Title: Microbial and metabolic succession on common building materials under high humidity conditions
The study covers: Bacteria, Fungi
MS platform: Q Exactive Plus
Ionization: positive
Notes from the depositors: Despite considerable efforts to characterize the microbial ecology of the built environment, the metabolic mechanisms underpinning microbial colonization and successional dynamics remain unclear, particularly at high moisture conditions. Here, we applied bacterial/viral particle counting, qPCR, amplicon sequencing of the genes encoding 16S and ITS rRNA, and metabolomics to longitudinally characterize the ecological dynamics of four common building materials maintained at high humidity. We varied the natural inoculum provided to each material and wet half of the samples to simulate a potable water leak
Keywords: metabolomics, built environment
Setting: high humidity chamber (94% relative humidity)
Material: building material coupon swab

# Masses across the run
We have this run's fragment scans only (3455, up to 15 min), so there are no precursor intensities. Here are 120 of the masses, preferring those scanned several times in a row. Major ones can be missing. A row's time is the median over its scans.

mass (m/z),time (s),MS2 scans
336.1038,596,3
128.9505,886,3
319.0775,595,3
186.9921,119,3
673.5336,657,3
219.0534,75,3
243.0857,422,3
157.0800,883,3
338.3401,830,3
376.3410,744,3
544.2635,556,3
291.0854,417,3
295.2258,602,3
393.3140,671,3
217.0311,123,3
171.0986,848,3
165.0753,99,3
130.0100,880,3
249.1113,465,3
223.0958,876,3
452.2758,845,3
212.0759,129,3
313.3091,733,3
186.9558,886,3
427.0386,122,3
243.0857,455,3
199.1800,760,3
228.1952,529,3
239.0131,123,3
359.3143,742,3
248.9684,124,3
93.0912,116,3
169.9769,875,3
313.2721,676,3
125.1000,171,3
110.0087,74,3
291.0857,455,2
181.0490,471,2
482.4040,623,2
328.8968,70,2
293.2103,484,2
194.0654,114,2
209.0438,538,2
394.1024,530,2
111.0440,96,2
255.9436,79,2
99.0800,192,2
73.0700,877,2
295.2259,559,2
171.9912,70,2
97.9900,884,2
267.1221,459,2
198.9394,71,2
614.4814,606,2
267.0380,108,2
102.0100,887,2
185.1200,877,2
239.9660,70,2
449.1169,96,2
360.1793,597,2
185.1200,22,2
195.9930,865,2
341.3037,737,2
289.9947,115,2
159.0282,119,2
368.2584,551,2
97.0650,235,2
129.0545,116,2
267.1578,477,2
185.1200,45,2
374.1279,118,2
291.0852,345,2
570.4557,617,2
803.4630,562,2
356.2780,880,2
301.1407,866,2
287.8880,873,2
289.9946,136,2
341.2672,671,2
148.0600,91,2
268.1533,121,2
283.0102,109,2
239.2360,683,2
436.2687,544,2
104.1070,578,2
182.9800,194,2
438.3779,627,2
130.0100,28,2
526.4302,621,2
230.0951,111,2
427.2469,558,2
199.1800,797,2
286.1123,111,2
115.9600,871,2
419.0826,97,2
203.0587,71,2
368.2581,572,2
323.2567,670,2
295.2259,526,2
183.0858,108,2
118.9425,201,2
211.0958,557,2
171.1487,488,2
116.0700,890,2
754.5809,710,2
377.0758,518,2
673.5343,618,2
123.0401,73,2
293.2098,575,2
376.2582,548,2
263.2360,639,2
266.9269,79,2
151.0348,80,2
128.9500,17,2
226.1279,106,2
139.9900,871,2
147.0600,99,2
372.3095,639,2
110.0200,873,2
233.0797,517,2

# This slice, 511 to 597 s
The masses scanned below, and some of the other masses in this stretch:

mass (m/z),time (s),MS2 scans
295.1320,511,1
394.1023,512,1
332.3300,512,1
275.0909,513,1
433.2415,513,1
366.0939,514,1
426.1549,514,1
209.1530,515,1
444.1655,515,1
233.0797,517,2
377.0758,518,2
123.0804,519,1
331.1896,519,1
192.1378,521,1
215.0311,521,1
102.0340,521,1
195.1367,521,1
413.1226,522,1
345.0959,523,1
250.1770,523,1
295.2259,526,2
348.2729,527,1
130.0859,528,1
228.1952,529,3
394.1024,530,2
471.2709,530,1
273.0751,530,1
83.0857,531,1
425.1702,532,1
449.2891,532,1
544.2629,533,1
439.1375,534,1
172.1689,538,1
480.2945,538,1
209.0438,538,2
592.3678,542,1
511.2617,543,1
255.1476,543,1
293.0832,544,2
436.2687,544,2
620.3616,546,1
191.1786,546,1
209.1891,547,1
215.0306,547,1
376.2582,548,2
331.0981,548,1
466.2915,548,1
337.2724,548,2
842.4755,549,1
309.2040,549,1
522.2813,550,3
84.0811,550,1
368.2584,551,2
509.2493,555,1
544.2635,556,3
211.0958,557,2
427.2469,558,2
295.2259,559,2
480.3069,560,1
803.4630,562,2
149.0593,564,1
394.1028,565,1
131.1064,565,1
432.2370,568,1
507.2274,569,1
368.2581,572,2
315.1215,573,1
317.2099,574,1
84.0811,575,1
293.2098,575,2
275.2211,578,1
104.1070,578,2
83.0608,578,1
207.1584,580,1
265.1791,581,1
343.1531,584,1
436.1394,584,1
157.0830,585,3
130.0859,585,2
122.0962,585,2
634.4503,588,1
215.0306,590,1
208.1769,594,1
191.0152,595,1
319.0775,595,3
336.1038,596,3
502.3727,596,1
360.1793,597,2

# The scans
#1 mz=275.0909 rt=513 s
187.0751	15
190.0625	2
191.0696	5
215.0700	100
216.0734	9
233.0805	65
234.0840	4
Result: The ion is C15H15O5+. Confidence 1.00.
Peak formulas, by exact mass: 187.0751 C12H11O2+ (loss of C3H4O3) | 191.0696 C11H11O3+ (loss of C4H4O2) | 215.0700 C13H11O3+ (loss of C2H4O2) | 233.0805 C13H13O4+ (loss of C2H2O)

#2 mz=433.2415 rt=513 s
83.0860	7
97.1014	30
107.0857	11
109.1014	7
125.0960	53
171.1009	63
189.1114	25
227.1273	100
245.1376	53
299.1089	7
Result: Best ion formula, uncertain: C21H37O9+.
Peak formulas, by exact mass: 83.0860 C6H11+ | 97.1014 C7H13+ | 107.0857 C8H11+ | 109.1014 C8H13+ | 125.0960 C8H13O+ | 171.1009 C9H15O3+ | 189.1114 C9H17O4+ | 227.1273 C12H19O4+ | 245.1376 C12H21O5+

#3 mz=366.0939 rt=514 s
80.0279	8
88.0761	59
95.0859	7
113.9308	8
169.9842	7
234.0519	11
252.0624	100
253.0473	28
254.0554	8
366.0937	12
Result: Likely formula C18H17NO6 ([M+Na]+, ion C18H17NNaO6+). This ion alone may not settle the call. Confidence 0.82.
Peak formulas, by exact mass: 88.0761 C4H10NO+ | 95.0859 C7H11+ | 234.0519 C13H9NNaO2+ | 252.0624 C13H11NNaO3+ | 253.0473 C13H10NaO4+ | 366.0937 C18H17NNaO6+ precursor

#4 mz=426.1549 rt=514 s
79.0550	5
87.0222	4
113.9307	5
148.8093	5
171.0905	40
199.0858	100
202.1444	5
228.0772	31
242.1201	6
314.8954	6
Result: The ion is C24H20N5O3+. This ion alone may not settle the call. Confidence 0.98.
Peak formulas, by exact mass: 79.0550 C6H7+ | 199.0858 C12H11N2O+ | 228.0772 C12H10N3O2+

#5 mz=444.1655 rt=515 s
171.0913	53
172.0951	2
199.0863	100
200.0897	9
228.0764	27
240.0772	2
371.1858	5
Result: Tentatively BRD-K35234321-001-01-9, CC1C(=O)N2c3ccccc3C3(O)CC4C(=O)NC(C)(c5nc6ccccc6c(=O)n54)N1C23 (C24H21N5O4, [M+H]+). Confidence 0.56.
Peak formulas, by exact mass: 171.0913 C11H11N2+ | 199.0863 C12H11N2O+ | 228.0764 C12H10N3O2+
Chance of each structure for C24H21N5O4 [M+H]+: 0.56 BRD-K35234321-001-01-9, CC1C(=O)N2c3ccccc3C3(O)CC4C(=O)NC(C)(c5nc6ccccc6c(=O)n54)N1C23 | 0.04 CC1NC2N(C1=O)c1ccccc1C21CC2c3nc4ccccc4c(=O)n3C(O1)C(=O)N2C | 0.03 Fumiquinazoline, CC1NC2N(C1=O)c1ccccc1C21CC2C(=O)NC(C)(O1)c1nc3ccccc3c(=O)n12 | 0.37 not listed

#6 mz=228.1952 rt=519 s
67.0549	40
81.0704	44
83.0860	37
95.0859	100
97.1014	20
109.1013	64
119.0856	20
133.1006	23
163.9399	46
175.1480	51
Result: The ion is C13H26NO2+. Confidence 1.00.
Peak formulas, by exact mass: 67.0549 C5H7+ | 81.0704 C6H9+ | 83.0860 C6H11+ | 95.0859 C7H11+ | 97.1014 C7H13+ | 109.1013 C8H13+ | 119.0856 C9H11+ | 133.1006 C10H13+ | 175.1480 C13H19+ (loss of 2 H2O + NH3)

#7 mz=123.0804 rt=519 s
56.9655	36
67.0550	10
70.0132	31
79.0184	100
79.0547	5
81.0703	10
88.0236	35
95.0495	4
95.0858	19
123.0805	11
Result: Likely formula C8H10O ([M+H]+, ion C8H11O+). Confidence 0.98.
Peak formulas, by exact mass: 67.0550 C5H7+ (loss of C3H4O) | 79.0184 C5H3O+ (loss of C3H8) | 79.0547 C6H7+ (loss of C2H4O) | 81.0703 C6H9+ (loss of C2H2O) | 95.0858 C7H11+ (loss of CO) | 123.0805 C8H11O+ precursor

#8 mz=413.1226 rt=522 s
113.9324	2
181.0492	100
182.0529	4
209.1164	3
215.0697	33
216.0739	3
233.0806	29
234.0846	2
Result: Likely formula C22H20O8 ([M+H]+, ion C22H21O8+). Confidence 0.99.
Peak formulas, by exact mass: 181.0492 C9H9O4+ | 215.0697 C13H11O3+ | 233.0806 C13H13O4+

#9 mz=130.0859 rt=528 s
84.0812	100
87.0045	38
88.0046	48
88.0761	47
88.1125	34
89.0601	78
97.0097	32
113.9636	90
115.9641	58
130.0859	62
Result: The ion is C6H12NO2+.

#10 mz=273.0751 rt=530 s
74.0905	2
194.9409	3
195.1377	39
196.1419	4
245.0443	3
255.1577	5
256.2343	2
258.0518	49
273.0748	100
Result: Likely formula C15H12O5 ([M+H]+, ion C15H13O5+). Confidence 0.90.
Peak formulas, by exact mass: 245.0443 C13H9O5+ (loss of C2H4) | 258.0518 C14H10O5+• | 273.0748 C15H13O5+ precursor

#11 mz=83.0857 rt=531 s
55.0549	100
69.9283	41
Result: The ion is C6H11+. Possibly formed in the source. Confidence 0.98.
Peak formulas, by exact mass: 55.0549 C4H7+ (loss of C2H4)

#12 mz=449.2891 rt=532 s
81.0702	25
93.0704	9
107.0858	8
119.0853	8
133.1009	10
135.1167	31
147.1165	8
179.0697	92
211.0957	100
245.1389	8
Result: Tentatively COC(=O)C1=C(C)C(C)(CC=C(C)CCC=C(C)CCC(O)C(C)(C)O)C(O)=C(C)C1=O (C26H40O6, [M+H]+). Confidence 0.62. Class: Prenol lipids.
Peak formulas, by exact mass: 81.0702 C6H9+ | 93.0704 C7H9+ | 107.0858 C8H11+ | 119.0853 C9H11+ | 133.1009 C10H13+ | 135.1167 C10H15+ | 147.1165 C11H15+ | 179.0697 C10H11O3+ | 211.0957 C11H15O4+ | 245.1389 C12H21O5+
Chance of each structure for C26H40O6 [M+H]+: 0.62 COC(=O)C1=C(C)C(C)(CC=C(C)CCC=C(C)CCC(O)C(C)(C)O)C(O)=C(C)C1=O | 0.07 COC(=O)C1=C(C)C(C)(CC=C(C)CCC2C(C)(O)CCC(O)C2(C)C)C(=O)C(C)=C1O | 0.31 not listed

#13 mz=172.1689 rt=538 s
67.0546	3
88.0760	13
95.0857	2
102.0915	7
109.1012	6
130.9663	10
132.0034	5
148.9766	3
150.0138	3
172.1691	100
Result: Likely formula C10H21NO ([M+H]+, ion C10H22NO+). Confidence 0.95.
Peak formulas, by exact mass: 67.0546 C5H7+ | 88.0760 C4H10NO+ (loss of C6H12) | 95.0857 C7H11+ | 102.0915 C5H12NO+ (loss of C5H10) | 109.1012 C8H13+ | 172.1691 C10H22NO+ precursor
Chance of each structure for C10H21NO [M+H]+: 0.19 Decanamide, CCCCCCCCCC(N)=O | 0.08 N,N-Dimethyloctanamide, CCCCCCCC(=O)N(C)C | 0.73 not listed

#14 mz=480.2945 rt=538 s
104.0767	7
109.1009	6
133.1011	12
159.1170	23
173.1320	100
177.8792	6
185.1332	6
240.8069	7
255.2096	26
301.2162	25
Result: Likely formula C26H38O7 ([M+NH4]+, ion C26H42NO7+). Confidence 0.70.
Peak formulas, by exact mass: 109.1009 C8H13+ | 133.1011 C10H13+ | 159.1170 C12H15+ | 173.1320 C13H17+ | 185.1332 C14H17+ | 255.2096 C19H27+ | 301.2162 C20H29O2+

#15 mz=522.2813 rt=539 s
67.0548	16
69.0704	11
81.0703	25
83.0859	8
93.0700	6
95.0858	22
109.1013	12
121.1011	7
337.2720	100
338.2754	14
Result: The ion is C24H45NO9P+. Confidence 0.99.
Peak formulas, by exact mass: 67.0548 C5H7+ | 69.0704 C5H9+ | 81.0703 C6H9+ | 83.0859 C6H11+ | 93.0700 C7H9+ | 95.0858 C7H11+ | 109.1013 C8H13+ | 121.1011 C9H13+ | 337.2720 C21H37O3+

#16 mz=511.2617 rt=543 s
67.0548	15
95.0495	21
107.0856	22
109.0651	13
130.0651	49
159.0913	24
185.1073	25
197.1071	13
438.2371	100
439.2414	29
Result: Low-mass fragments fit 159.0913 C10H11N2+, 130.0651 C9H8N+, 109.0651 C7H9O+, 107.0856 C8H11+, 95.0495 C6H7O+, 67.0548 C5H7+. Possible markers: 159.0913 (tryptophan immonium), 130.0651 (indole methylene). Formula: undetermined. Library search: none.

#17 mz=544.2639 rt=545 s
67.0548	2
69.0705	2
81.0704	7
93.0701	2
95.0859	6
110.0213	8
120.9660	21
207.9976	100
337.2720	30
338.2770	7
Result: Probably LPS 18:2, C24H44NO9P, as [M+Na]+. Confidence 0.77.
Peak formulas, by exact mass: 81.0704 C6H9+ | 95.0859 C7H11+ | 110.0213 C3H5NNaO2+ | 207.9976 C3H8NNaO6P+

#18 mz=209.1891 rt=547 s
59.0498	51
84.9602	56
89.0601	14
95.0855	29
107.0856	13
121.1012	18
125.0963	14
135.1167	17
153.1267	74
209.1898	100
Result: The ion is C14H25O+. Confidence 1.00.
Peak formulas, by exact mass: 59.0498 C3H7O+ | 95.0855 C7H11+ | 107.0856 C8H11+ | 121.1012 C9H13+ (loss of C5H12O) | 125.0963 C8H13O+ (loss of C6H12) | 135.1167 C10H15+ (loss of C4H10O) | 153.1267 C10H17O+ (loss of C4H8) | 209.1898 C14H25O+ precursor

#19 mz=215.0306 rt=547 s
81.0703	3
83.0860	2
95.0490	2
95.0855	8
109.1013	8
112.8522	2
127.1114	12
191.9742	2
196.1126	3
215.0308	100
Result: Low-mass fragments fit 95.0490 C6H7O+. Formula: undetermined. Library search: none.

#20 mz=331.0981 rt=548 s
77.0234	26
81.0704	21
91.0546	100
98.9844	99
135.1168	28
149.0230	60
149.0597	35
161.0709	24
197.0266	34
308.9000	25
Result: [M+H]+ of C18H18O4S; probably 4,4'-Sulfonylbis[2-(prop-2-en-1-yl)phenol], C=CCc1cc(S(=O)(=O)c2ccc(O)c(CC=C)c2)ccc1O or a near isomer. Confidence 0.77.
Peak formulas, by exact mass: 77.0234 C2H5O3+ | 81.0704 C6H9+ | 91.0546 C7H7+ | 135.1168 C10H15+ | 149.0230 C8H5O3+ | 149.0597 C9H9O2+ | 197.0266 C9H9O3S+
Chance of each structure for C18H18O4S [M+H]+: 0.26 4,4'-Sulfonylbis[2-(prop-2-en-1-yl)phenol], C=CCc1cc(S(=O)(=O)c2ccc(O)c(CC=C)c2)ccc1O | 0.12 1-prop-2-enoxy-4-(4-prop-2-enoxyphenyl)sulfonylbenzene, C=CCOc1ccc(S(=O)(=O)c2ccc(OCC=C)cc2)cc1 | 0.62 not listed

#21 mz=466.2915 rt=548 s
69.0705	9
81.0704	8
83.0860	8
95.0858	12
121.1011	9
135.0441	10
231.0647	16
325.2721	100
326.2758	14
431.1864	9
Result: [M+H]+ of LPE 17:1, C22H44NO7P (rule-based lipid annotation).
Peak formulas, by exact mass: 69.0705 C5H9+ | 81.0704 C6H9+ | 83.0860 C6H11+ | 95.0858 C7H11+ | 121.1011 C9H13+ | 135.0441 C8H7O2+ | 325.2721 C20H37O3+

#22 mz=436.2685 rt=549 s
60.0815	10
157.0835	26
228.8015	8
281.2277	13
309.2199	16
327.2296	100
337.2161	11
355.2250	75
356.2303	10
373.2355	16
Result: Best ion formula, uncertain: C24H38NO6+. This scan alone may not settle the call.

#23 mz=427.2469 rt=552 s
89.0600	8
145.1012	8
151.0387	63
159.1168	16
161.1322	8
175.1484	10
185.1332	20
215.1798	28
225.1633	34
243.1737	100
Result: The ion is C26H35O5+. Confidence 0.99.
Peak formulas, by exact mass: 145.1012 C11H13+ | 151.0387 C8H7O3+ | 159.1168 C12H15+ | 161.1322 C12H17+ | 175.1484 C13H19+ | 185.1332 C14H17+ | 215.1798 C16H23+ | 225.1633 C17H21+ | 243.1737 C17H23O+

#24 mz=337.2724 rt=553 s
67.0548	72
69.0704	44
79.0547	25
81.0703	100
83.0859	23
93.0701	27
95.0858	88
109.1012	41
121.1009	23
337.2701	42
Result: The ion is C21H37O3+. Confidence 1.00.
Peak formulas, by exact mass: 67.0548 C5H7+ | 69.0704 C5H9+ | 79.0547 C6H7+ | 81.0703 C6H9+ | 83.0859 C6H11+ | 93.0701 C7H9+ | 95.0858 C7H11+ | 109.1012 C8H13+ | 121.1009 C9H13+ | 337.2701 C21H37O3+ precursor

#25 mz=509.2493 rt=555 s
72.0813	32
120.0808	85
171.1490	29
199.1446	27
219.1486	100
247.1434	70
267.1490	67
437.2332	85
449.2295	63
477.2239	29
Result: Neutral losses: CH4O to 477.2239, C2H4O2 to 449.2295. Low-mass fragments fit 171.1490 C9H19N2O+, 120.0808 C8H10N+, 72.0813 C4H10N+. Possible markers: 120.0808 (phenylalanine immonium). Formula: undetermined. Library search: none.

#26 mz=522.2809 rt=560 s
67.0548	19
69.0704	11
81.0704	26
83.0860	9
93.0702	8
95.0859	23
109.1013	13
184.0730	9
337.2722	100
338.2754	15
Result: The ion is C24H45NO9P+. Confidence 0.99.
Peak formulas, by exact mass: 67.0548 C5H7+ | 69.0704 C5H9+ | 81.0704 C6H9+ | 83.0860 C6H11+ | 93.0702 C7H9+ | 95.0859 C7H11+ | 109.1013 C8H13+ | 184.0730 C5H15NO4P+ | 337.2722 C21H37O3+

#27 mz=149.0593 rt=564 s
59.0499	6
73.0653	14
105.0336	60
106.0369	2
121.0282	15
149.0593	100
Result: The ion is C9H9O2+. Confidence 0.98.
Peak formulas, by exact mass: 105.0336 C7H5O+ (loss of C2H4O) | 121.0282 C7H5O2+ (loss of C2H4) | 149.0593 C9H9O2+ precursor

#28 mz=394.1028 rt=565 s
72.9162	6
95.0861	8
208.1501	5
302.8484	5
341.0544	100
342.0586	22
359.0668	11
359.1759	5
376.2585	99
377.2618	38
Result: Neutral losses: H2O + NH3 to 359.0668. Low-mass fragments fit 95.0861 C7H11+. Formula: undetermined. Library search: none.

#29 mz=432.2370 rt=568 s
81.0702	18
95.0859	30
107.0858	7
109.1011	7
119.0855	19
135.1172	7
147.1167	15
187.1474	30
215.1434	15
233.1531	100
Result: Likely formula C24H30O6 ([M+NH4]+, ion C24H34NO6+). Confidence 0.96.
Peak formulas, by exact mass: 81.0702 C6H9+ | 95.0859 C7H11+ | 107.0858 C8H11+ | 109.1011 C8H13+ | 119.0855 C9H11+ | 135.1172 C10H15+ | 147.1167 C11H15+ | 187.1474 C14H19+ | 215.1434 C15H19O+ | 233.1531 C15H21O2+

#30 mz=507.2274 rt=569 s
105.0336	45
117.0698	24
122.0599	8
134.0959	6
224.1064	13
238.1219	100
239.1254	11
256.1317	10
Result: Putatively Asperphenamate (C32H30N2O4, [M+H]+): N(C(=O)c1ccccc1)C(Cc1ccccc1)C(=O)OCC(Cc1ccccc1)NC(=O)c1ccccc1.
Peak formulas, by exact mass: 105.0336 C7H5O+ benzoyl | 117.0698 C9H9+ | 122.0599 C7H8NO+ from *NC(=O)c1ccccc1 | 134.0959 C9H12N+ | 224.1064 C15H14NO+ from *C(Cc1ccccc1)NC(=O)c1ccccc1 | 238.1219 C16H16NO+ from *CC(Cc1ccccc1)NC(=O)c1ccccc1

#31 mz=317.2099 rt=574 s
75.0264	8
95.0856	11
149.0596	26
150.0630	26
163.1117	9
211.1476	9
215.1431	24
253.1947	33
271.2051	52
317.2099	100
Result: The ion is C20H29O3+. Confidence 1.00.
Peak formulas, by exact mass: 95.0856 C7H11+ | 149.0596 C9H9O2+ | 163.1117 C11H15O+ | 211.1476 C16H19+ | 215.1431 C15H19O+ | 253.1947 C19H25+ (loss of CH2O2 + H2O) | 271.2051 C19H27O+ (loss of CH2O2) | 317.2099 C20H29O3+ precursor

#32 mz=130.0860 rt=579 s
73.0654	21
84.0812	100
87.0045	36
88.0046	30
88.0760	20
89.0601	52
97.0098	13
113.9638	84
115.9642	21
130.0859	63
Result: The ion is C6H12NO2+. Confidence 1.00. Class: Carboxylic acids and derivatives.
Peak formulas, by exact mass: 73.0654 C4H9O+ (loss of C2H3NO) | 84.0812 C5H10N+ (loss of CH2O2) | 88.0760 C4H10NO+ (loss of C2H2O) | 89.0601 C4H9O2+ (loss of C2H3N) | 130.0859 C6H12NO2+ precursor

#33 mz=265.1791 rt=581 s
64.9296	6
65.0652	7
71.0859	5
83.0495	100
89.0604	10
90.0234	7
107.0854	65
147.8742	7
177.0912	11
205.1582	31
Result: Likely formula C16H24O3 ([M+H]+, ion C16H25O3+). Confidence 0.86. Class: Prenol lipids.
Peak formulas, by exact mass: 71.0859 C5H11+ | 83.0495 C5H7O+ | 107.0854 C8H11+ | 177.0912 C11H13O2+ (loss of C5H12O) | 205.1582 C14H21O+ (loss of C2H4O2)
Chance of each structure for C16H24O3 [M+H]+: 0.47 Dehydrojuvabione, COC(=O)C1=CCC(C(C)CC(=O)C=C(C)C)CC1 | 0.04 CC=C(C)C(=O)C1C(C)=CC(OC(C)=O)CC1(C)C | 0.49 not listed

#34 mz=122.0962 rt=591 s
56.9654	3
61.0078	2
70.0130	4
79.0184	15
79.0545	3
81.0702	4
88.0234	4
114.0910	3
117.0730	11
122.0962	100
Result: The ion is C8H12N+. This scan alone may not settle the call.

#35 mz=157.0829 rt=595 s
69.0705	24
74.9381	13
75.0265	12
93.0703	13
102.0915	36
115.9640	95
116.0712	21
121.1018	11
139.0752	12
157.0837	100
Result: Best ion formula, uncertain: C6H14NaO3+. This ion alone may not settle the call. Much of the strong signal is not assigned to this ion.

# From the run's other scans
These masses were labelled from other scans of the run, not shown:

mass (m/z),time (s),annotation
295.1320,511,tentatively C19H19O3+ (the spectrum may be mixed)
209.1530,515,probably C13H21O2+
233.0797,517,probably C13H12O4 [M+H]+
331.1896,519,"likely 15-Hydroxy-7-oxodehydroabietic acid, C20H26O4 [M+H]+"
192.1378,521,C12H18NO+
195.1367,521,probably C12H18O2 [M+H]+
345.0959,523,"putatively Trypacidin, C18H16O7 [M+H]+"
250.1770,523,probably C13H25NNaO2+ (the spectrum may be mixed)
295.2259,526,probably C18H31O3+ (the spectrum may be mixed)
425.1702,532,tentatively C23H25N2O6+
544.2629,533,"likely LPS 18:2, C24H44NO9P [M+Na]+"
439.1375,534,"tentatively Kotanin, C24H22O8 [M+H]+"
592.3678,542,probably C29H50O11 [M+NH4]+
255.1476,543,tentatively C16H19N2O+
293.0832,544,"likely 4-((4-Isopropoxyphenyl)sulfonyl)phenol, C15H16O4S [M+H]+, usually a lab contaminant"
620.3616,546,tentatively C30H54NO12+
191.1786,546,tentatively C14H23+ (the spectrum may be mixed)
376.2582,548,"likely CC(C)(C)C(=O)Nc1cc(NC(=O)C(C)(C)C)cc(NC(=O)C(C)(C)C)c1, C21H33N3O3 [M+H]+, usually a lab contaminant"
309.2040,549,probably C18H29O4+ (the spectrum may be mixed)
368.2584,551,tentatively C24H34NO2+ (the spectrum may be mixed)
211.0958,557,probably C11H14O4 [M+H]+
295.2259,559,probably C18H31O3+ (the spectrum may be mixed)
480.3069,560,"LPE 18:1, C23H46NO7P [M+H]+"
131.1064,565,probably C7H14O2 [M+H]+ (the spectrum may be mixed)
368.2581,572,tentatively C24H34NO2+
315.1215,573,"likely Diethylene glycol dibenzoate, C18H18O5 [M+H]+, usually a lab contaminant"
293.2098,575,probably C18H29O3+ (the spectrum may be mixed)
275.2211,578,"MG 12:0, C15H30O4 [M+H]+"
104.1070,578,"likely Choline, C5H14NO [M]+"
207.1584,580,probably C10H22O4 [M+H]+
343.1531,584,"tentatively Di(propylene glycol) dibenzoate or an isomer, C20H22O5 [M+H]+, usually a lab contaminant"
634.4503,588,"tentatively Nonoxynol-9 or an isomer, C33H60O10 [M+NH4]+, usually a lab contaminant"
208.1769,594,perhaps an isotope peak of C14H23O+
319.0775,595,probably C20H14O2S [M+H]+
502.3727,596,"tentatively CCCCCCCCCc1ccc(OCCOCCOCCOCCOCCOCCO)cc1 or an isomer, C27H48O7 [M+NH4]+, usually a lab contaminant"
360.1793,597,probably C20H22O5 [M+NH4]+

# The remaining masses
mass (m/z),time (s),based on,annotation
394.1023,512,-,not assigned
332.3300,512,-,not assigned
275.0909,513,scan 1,C15H15O5+
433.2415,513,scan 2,tentatively C21H37O9+
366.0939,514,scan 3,probably C18H17NO6 [M+Na]+
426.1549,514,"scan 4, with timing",probably [M+H-H2O]+ of the molecule that gives 444.1655 (tentatively BRD-K35234321-001-01-9)
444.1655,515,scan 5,"tentatively BRD-K35234321-001-01-9, C24H21N5O4 [M+H]+"
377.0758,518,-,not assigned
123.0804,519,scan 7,probably C8H10O [M+H]+
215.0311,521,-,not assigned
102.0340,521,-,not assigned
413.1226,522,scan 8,probably C22H20O8 [M+H]+
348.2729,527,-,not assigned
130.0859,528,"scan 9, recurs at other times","probably C6H12NO2+ (perhaps background, or a peak's tail)"
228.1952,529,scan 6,C13H26NO2+
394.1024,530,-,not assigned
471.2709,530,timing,probably [M+Na]+ of the molecule that gives 449.2891 (C26H40O6)
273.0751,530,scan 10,probably C15H12O5 [M+H]+
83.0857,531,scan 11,probably C6H11+
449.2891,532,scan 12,"tentatively COC(=O)C1=C(C)C(C)(CC=C(C)CCC=C(C)CCC(O)C(C)(C)O)C(O)=C(C)C1=O, C26H40O6 [M+H]+"
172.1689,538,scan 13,probably C10H21NO [M+H]+
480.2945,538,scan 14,probably C26H38O7 [M+NH4]+
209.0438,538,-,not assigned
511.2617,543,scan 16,not assigned
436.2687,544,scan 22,tentatively C24H38NO6+
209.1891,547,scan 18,C14H25O+
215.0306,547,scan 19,not assigned
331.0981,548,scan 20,"likely 4,4'-Sulfonylbis[2-(prop-2-en-1-yl)phenol] or an isomer, C18H18O4S [M+H]+, usually a lab contaminant"
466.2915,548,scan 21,"LPE 17:1, C22H44NO7P [M+H]+"
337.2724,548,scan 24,C21H37O3+
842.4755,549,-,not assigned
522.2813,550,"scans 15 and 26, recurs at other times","C24H45NO9P+ (perhaps background, or a peak's tail)"
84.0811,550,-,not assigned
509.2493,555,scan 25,not assigned
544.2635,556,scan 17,"likely LPS 18:2, C24H44NO9P [M+Na]+"
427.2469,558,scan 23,C26H35O5+
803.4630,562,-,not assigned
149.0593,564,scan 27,C9H9O2+
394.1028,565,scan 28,not assigned
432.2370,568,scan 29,probably C24H30O6 [M+NH4]+
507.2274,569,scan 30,"putatively Asperphenamate, C32H30N2O4 [M+H]+"
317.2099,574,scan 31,C20H29O3+
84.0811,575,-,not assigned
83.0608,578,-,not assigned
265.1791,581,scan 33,probably C16H24O3 [M+H]+
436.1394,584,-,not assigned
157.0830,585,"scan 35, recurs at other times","tentatively C6H14NaO3+ (the spectrum may be mixed) (perhaps background, or a peak's tail)"
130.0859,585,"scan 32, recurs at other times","C6H12NO2+ (perhaps background, or a peak's tail)"
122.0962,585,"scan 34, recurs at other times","probably C8H12N+ (perhaps background, or a peak's tail)"
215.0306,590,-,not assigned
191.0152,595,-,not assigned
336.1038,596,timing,probably [M+NH4]+ of the molecule that gives 319.0775 (C20H14O2S)

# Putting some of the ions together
- At 515 s, 2 masses probably come from one molecule, tentatively BRD-K35234321-001-01-9 (C24H21N5O4): 444.1655 [M+H]+ and 426.1549 [M+H-H2O]+.
- At 532 s, 2 masses probably come from one molecule, tentatively COC(=O)C1=C(C)C(C)(CC=C(C)CCC=C(C)CCC(O)C(C)(C)O)C(O)=C(C)C1=O (C26H40O6): 449.2891 [M+H]+ and 471.2709 [M+Na]+.
- At 595 s, 2 masses probably come from one molecule, C20H14O2S: 319.0775 [M+H]+ and 336.1038 [M+NH4]+.